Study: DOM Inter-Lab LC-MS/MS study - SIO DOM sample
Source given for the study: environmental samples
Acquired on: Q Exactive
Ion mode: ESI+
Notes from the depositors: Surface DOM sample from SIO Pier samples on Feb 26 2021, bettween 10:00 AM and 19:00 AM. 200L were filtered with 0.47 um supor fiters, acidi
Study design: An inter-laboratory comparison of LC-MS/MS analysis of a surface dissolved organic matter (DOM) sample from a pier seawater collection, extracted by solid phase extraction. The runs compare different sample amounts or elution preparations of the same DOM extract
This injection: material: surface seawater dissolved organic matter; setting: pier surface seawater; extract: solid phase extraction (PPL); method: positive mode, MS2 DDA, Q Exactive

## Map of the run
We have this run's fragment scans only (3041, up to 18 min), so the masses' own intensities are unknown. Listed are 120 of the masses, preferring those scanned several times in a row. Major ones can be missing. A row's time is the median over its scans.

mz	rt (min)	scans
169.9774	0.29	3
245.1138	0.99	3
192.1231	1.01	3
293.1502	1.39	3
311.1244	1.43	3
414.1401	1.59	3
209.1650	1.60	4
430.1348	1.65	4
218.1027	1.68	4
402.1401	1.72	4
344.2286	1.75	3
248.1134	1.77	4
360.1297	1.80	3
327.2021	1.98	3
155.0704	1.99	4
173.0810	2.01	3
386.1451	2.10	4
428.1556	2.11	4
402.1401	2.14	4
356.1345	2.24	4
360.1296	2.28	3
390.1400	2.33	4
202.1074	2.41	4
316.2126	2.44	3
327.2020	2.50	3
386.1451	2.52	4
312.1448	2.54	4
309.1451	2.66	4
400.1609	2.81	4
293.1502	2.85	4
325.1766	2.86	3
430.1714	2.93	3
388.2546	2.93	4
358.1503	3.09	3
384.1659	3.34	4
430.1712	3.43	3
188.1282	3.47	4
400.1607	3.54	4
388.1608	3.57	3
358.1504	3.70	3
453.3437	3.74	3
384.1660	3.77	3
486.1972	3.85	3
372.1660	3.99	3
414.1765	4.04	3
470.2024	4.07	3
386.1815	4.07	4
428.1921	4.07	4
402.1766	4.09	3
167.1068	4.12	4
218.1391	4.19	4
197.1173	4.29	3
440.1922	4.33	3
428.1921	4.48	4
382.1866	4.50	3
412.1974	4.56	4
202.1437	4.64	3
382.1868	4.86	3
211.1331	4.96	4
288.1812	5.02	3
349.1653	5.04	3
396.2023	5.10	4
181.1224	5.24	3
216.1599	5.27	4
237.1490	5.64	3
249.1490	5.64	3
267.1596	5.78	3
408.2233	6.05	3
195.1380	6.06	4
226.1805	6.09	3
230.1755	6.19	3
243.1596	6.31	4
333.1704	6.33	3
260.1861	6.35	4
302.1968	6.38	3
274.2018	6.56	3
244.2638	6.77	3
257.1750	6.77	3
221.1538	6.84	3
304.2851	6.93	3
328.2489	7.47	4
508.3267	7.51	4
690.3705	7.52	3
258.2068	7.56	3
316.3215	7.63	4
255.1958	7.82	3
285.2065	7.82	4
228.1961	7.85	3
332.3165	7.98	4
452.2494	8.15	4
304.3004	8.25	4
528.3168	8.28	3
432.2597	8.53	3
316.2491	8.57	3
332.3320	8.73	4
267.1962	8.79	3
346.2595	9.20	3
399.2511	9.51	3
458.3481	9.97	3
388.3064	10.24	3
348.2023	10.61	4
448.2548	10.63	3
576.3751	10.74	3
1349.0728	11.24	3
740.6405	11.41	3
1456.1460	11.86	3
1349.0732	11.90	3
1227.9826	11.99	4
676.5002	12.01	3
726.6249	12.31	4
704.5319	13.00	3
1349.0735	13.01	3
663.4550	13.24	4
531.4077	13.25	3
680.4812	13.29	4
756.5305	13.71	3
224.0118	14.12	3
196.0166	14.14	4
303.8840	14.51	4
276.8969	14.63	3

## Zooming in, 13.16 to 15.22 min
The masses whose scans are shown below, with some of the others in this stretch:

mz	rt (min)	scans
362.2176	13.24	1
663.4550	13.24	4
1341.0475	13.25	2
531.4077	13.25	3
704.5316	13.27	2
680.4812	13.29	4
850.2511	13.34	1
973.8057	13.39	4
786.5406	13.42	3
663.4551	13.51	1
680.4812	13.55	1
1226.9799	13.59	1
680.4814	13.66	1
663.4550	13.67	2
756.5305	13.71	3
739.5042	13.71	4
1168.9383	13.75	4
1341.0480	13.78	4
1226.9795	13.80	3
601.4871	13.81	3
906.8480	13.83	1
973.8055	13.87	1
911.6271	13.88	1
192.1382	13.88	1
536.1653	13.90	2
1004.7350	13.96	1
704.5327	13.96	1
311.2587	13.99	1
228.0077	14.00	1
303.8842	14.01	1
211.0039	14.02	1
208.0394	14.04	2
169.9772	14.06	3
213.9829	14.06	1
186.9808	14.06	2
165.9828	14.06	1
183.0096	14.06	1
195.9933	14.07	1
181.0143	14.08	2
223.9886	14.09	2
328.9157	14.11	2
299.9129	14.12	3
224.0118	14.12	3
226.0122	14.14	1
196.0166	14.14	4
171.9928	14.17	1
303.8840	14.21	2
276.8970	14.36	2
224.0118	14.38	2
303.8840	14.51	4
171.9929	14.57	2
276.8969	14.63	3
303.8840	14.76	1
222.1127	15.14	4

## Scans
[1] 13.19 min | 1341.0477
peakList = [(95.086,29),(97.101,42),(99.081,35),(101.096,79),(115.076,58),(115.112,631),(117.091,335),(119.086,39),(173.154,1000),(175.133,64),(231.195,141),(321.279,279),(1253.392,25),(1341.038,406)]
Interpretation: Small ions: 173.154 C10H21O2+, 117.091 C6H13O2+, 115.112 C7H15O+, 115.076 C6H11O2+, 101.096 C6H13O+.

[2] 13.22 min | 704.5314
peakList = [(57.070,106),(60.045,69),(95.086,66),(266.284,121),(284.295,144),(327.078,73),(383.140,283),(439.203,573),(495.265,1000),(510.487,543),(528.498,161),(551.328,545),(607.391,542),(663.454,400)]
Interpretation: Composition C38H74NO10+; not identified further. This scan alone may not settle the call. Some main peaks are unassigned, so the spectrum may be mixed.

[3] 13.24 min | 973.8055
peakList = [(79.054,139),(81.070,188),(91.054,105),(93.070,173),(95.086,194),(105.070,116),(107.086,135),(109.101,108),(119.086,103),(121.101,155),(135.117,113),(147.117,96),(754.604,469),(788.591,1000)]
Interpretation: Small ions: 147.117 C11H15+, 135.117 C10H15+, 119.086 C9H11+, 109.101 C8H13+, 107.086 C8H11+, 105.070 C8H9+, 95.086 C7H11+, 93.070 C7H9+, 91.054 C7H7+, 81.070 C6H9+, 79.054 C6H7+.

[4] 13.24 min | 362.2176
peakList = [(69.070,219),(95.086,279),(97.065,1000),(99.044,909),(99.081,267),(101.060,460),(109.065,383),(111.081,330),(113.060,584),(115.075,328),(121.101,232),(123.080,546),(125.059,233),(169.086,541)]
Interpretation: C17H32NO7+; most likely C17H28O7 as [M+NH4]+. No structure assigned.
Assigned peaks:
m/z 169.086 C9H13O3+
m/z 125.059 C7H9O2+
m/z 115.075 C6H11O2+
m/z 113.060 C6H9O2+
m/z 111.081 C7H11O+
m/z 109.065 C7H9O+
m/z 101.060 C5H9O2+
m/z 99.081 C6H11O+
m/z 99.044 C5H7O2+
m/z 97.065 C6H9O+
m/z 95.086 C7H11+
m/z 69.070 C5H9+

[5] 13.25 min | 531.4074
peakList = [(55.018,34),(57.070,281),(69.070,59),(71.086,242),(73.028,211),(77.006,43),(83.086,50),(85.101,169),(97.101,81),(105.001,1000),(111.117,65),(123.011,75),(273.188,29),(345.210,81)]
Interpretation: [M+H]+ of C30H58O5S; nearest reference CCCCCCCCCCCCOC(=O)CCSCCC(=O)OCCCCCCC(O)CCCCC, or a close isomer. The spectrum does not place double bonds or branches.
Assigned peaks:
m/z 345.210 C18H33O4S+
m/z 273.188 C15H29O2S+
m/z 123.011 C3H7O3S+
m/z 111.117 C8H15+
m/z 105.001 C3H5O2S+
m/z 97.101 C7H13+
m/z 85.101 C6H13+
m/z 83.086 C6H11+
m/z 77.006 C2H5OS+
m/z 73.028 C3H5O2+
m/z 71.086 C5H11+

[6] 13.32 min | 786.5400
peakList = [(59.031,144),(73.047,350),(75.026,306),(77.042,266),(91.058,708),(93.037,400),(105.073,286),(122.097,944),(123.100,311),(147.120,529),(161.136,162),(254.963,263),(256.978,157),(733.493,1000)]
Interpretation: Small ions: 122.097 C8H12N+.

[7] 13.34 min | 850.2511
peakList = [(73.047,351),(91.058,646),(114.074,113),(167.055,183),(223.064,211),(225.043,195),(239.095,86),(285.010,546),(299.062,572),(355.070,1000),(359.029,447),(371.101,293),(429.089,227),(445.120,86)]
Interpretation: Likely siloxane background ion.

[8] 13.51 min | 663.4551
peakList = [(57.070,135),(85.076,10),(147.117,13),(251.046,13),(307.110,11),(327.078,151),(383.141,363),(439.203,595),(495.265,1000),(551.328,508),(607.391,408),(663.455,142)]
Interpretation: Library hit: Tris(2,4-di-tert-butylphenyl)phosphate; C42H63O4P; [M+H]+; CC(C)(C)c1ccc(OP(=O)(Oc2ccc(C(C)(C)C)cc2C(C)(C)C)Oc2ccc(C(C)(C)C)cc2C(C)(C)C)c(C(C)(C)C)c1.
Assigned peaks:
m/z 663.455 C42H64O4P+ precursor
m/z 607.391 C38H56O4P+ (C4H8 lost)
m/z 551.328 C34H48O4P+
m/z 495.265 C30H40O4P+
m/z 439.203 C26H32O4P+
m/z 383.141 C22H24O4P+

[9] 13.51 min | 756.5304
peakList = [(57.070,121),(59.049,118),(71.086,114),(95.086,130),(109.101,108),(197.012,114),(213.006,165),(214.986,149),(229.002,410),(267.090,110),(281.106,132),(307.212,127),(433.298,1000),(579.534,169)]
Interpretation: Small ions: 109.101 C8H13+, 95.086 C7H11+, 71.086 C5H11+, 59.049 C3H7O+, 57.070 C4H9+.

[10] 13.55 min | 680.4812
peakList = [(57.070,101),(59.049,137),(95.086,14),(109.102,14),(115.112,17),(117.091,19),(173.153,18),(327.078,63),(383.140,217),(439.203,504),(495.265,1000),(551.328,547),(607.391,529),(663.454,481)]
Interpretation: Elutes with scan 8, and the two masses fit one molecule, C42H63O4P, as [M+H]+ there and [M+NH4]+ here. Likely Tris(2,4-di-tert-butylphenyl)phosphate, CC(C)(C)c1ccc(OP(=O)(Oc2ccc(C(C)(C)C)cc2C(C)(C)C)Oc2ccc(C(C)(C)C)cc2C(C)(C)C)c(C(C)(C)C)c1 (C42H63O4P, [M+NH4]+). Likely class: Organic phosphoric acids and derivatives.
Assigned peaks:
m/z 663.454 C42H64O4P+ (NH3 lost)
m/z 607.391 C38H56O4P+ (C4H11N lost)
m/z 551.328 C34H48O4P+
m/z 495.265 C30H40O4P+
m/z 439.203 C26H32O4P+
m/z 383.140 C22H24O4P+
m/z 327.078 C18H16O4P+
m/z 59.049 C3H7O+
m/z 57.070 C4H9+ (piece *C(C)(C)C)
Structure candidates for C42H63O4P [M+NH4]+, most likely first:
Tris(2,4-di-tert-butylphenyl)phosphate, CC(C)(C)c1ccc(OP(=O)(Oc2ccc(C(C)(C)C)cc2C(C)(C)C)Oc2ccc(C(C)(C)C)cc2C(C)(C)C)c(C(C)(C)C)c1 0.84
not listed 0.16

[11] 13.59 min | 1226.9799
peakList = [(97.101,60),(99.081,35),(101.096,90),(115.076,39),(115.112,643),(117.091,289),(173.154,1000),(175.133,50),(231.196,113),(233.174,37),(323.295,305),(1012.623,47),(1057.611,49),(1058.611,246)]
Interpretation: Small ions: 173.154 C10H21O2+, 117.091 C6H13O2+, 115.112 C7H15O+, 101.096 C6H13O+, 97.101 C7H13+.

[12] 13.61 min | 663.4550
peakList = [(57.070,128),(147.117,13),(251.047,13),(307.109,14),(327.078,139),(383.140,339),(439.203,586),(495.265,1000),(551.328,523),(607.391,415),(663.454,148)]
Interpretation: [M+H]+ of Tris(2,4-di-tert-butylphenyl)phosphate (C42H63O4P); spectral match. CC(C)(C)c1ccc(OP(=O)(Oc2ccc(C(C)(C)C)cc2C(C)(C)C)Oc2ccc(C(C)(C)C)cc2C(C)(C)C)c(C(C)(C)C)c1.
Assigned peaks:
m/z 663.454 C42H64O4P+ precursor
m/z 607.391 C38H56O4P+ (C4H8 lost)
m/z 551.328 C34H48O4P+
m/z 495.265 C30H40O4P+
m/z 439.203 C26H32O4P+
m/z 383.140 C22H24O4P+

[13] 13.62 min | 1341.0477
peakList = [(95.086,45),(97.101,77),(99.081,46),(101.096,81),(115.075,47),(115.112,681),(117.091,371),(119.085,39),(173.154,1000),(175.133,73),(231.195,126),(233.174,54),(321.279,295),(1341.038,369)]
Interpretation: Small ions: 173.154 C10H21O2+, 117.091 C6H13O2+, 115.112 C7H15O+, 101.096 C6H13O+, 97.101 C7H13+.

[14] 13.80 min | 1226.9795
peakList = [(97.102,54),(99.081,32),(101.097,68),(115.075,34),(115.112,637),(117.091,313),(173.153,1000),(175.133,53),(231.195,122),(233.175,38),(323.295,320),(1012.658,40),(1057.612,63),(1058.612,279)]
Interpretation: Small ions: 173.153 C10H21O2+, 117.091 C6H13O2+, 115.112 C7H15O+, 101.097 C6H13O+, 97.102 C7H13+.

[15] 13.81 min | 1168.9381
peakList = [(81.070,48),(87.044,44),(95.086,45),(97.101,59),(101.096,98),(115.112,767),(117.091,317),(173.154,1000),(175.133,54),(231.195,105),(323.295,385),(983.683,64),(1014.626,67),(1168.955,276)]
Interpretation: Small ions: 173.154 C10H21O2+, 117.091 C6H13O2+, 115.112 C7H15O+, 101.096 C6H13O+, 97.101 C7H13+.

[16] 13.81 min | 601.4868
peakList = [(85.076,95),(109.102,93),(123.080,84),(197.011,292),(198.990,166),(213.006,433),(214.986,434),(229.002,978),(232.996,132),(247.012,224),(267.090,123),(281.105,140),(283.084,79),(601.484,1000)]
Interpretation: Small ions: 109.102 C8H13+, 85.076 C4H9N2+.

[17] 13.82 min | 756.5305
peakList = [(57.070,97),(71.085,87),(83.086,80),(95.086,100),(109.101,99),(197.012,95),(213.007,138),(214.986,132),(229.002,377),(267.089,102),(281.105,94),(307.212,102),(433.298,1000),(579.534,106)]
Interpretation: Small ions: 109.101 C8H13+, 95.086 C7H11+, 83.086 C6H11+, 71.085 C5H11+, 57.070 C4H9+.

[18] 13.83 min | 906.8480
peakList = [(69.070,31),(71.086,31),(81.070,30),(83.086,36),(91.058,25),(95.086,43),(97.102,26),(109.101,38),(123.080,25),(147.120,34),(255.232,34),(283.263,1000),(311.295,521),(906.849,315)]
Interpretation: Best ion formula, uncertain: C57H112NO6+.
Assigned peaks:
m/z 906.849 C57H112NO6+ precursor
m/z 311.295 C20H39O2+
m/z 283.263 C18H35O2+
m/z 95.086 C7H11+

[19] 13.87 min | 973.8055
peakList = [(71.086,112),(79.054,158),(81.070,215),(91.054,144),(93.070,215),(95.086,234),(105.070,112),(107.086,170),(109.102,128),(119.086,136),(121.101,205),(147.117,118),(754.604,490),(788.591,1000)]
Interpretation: Small ions: 147.117 C11H15+, 119.086 C9H11+, 109.102 C8H13+, 107.086 C8H11+, 105.070 C8H9+, 95.086 C7H11+, 93.070 C7H9+, 91.054 C7H7+, 81.070 C6H9+, 79.054 C6H7+, 71.086 C5H11+.

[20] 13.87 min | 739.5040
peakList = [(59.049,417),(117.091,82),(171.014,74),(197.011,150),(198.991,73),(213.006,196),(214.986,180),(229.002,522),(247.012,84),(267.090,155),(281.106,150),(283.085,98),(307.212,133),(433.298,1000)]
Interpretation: Small ions: 117.091 C6H13O2+, 59.049 C3H7O+. Ranked ion formulas (unconfirmed): C38H75O11S+, score 0.13.

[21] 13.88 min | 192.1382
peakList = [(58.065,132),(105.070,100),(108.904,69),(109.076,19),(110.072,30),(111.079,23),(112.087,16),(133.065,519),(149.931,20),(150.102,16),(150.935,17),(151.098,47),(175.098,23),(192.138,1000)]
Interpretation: C12H18NO+; most likely C12H18NO as [M]+. No structure assigned.
Assigned peaks:
m/z 192.138 C12H18NO+ precursor
m/z 133.065 C9H9O+ (C3H9N lost)
m/z 105.070 C8H9+ (C4H9NO lost)
m/z 58.065 C3H8N+
Structure candidates for C12H18NO [M]+, most likely first:
(4-acetylphenyl)methyl-trimethylazanium, CC(=O)c1ccc(C[N+](C)(C)C)cc1 0.26
not listed 0.74

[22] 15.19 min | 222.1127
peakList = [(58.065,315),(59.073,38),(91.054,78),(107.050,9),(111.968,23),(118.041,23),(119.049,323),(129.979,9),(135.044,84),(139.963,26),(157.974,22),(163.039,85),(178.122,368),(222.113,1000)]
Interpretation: Composition C12H16NO3+; not identified further.
Assigned peaks:
m/z 222.113 C12H16NO3+ precursor
m/z 178.122 C11H16NO+ (CO2 lost)
m/z 163.039 C9H7O3+ (C3H9N lost)
m/z 135.044 C8H7O2+ (C4H9NO lost)
m/z 119.049 C8H7O+
m/z 91.054 C7H7+
m/z 58.065 C3H8N+
Structure candidates for C12H16NO3 [M]+, most likely first:
C[N+](C)(C)CC(=O)c1ccc(C(=O)O)cc1 (in silico) 0.09
C[N+](C)(C)C(C(=O)O)C(=O)c1ccccc1 (in silico) 0.07
not listed 0.84

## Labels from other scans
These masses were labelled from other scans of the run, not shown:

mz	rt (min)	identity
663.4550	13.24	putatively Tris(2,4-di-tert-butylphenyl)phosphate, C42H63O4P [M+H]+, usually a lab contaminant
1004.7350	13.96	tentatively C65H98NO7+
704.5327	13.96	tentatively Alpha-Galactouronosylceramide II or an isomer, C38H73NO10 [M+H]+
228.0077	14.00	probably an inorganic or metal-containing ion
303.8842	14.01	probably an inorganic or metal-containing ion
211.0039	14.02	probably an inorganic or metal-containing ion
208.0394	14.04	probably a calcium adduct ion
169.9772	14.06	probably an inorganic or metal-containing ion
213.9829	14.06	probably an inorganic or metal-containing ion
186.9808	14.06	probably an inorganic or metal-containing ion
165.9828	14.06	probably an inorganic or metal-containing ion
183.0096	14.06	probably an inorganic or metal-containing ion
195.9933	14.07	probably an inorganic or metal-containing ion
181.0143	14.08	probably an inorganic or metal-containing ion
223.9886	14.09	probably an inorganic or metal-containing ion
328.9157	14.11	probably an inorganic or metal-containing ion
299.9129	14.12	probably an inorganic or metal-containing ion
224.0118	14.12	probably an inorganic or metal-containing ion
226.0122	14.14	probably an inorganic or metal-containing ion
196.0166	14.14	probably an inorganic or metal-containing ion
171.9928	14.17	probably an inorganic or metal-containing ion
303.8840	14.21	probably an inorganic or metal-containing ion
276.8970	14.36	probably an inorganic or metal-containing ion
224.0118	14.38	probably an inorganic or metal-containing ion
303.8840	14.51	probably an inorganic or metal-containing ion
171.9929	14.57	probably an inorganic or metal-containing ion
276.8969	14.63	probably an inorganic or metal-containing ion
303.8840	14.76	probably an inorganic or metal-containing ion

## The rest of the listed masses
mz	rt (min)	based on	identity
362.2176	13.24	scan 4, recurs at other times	probably C17H28O7 [M+NH4]+ (perhaps background, or a peak's tail)
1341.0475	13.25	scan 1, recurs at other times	unassigned (perhaps background, or a peak's tail)
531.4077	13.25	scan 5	tentatively CCCCCCCCCCCCOC(=O)CCSCCC(=O)OCCCCCCC(O)CCCCC or an isomer, C30H58O5S [M+H]+, usually a lab contaminant
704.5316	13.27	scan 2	probably C38H74NO10+ (the spectrum may be mixed)
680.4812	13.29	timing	probably [M+NH4]+ of the molecule that gives 663.4550 (putatively Tris(2,4-di-tert-butylphenyl)phosphate), usually a lab contaminant
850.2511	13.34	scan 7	probably a siloxane background ion
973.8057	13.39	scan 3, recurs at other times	unassigned (perhaps background, or a peak's tail)
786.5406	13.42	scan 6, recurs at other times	unassigned (perhaps background, or a peak's tail)
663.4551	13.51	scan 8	putatively Tris(2,4-di-tert-butylphenyl)phosphate, C42H63O4P [M+H]+, usually a lab contaminant
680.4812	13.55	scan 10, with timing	probably [M+NH4]+ of the molecule that gives 663.4551 (putatively Tris(2,4-di-tert-butylphenyl)phosphate), usually a lab contaminant
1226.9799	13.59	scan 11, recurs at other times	unassigned (perhaps background, or a peak's tail)
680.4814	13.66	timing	probably [M+NH4]+ of the molecule that gives 663.4550 (putatively Tris(2,4-di-tert-butylphenyl)phosphate), usually a lab contaminant
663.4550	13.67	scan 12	putatively Tris(2,4-di-tert-butylphenyl)phosphate, C42H63O4P [M+H]+, usually a lab contaminant
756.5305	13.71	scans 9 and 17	unassigned
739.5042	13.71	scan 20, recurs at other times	unassigned (perhaps background, or a peak's tail)
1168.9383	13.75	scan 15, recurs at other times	unassigned (perhaps background, or a peak's tail)
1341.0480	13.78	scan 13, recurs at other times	unassigned (perhaps background, or a peak's tail)
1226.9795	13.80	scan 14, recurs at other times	unassigned (perhaps background, or a peak's tail)
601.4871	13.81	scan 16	unassigned
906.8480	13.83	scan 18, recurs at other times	tentatively C57H112NO6+ (perhaps background, or a peak's tail)
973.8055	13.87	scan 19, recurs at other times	unassigned (perhaps background, or a peak's tail)
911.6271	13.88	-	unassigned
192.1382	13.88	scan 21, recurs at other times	probably C12H18NO [M]+ (perhaps background, or a peak's tail)
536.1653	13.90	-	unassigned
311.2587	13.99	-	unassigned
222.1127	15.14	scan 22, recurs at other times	C12H16NO3+ (perhaps background, or a peak's tail)

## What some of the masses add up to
- At 13.24 min, 2 masses probably come from one molecule, putatively Tris(2,4-di-tert-butylphenyl)phosphate (C42H63O4P), usually a lab contaminant: 663.4550 [M+H]+ and 680.4812 [M+NH4]+.
- At 13.51 min, 2 masses probably come from one molecule, putatively Tris(2,4-di-tert-butylphenyl)phosphate (C42H63O4P), usually a lab contaminant: 663.4551 [M+H]+ and 680.4812 [M+NH4]+.
- At 13.67 min, 2 masses probably come from one molecule, putatively Tris(2,4-di-tert-butylphenyl)phosphate (C42H63O4P), usually a lab contaminant: 663.4550 [M+H]+ and 680.4814 [M+NH4]+.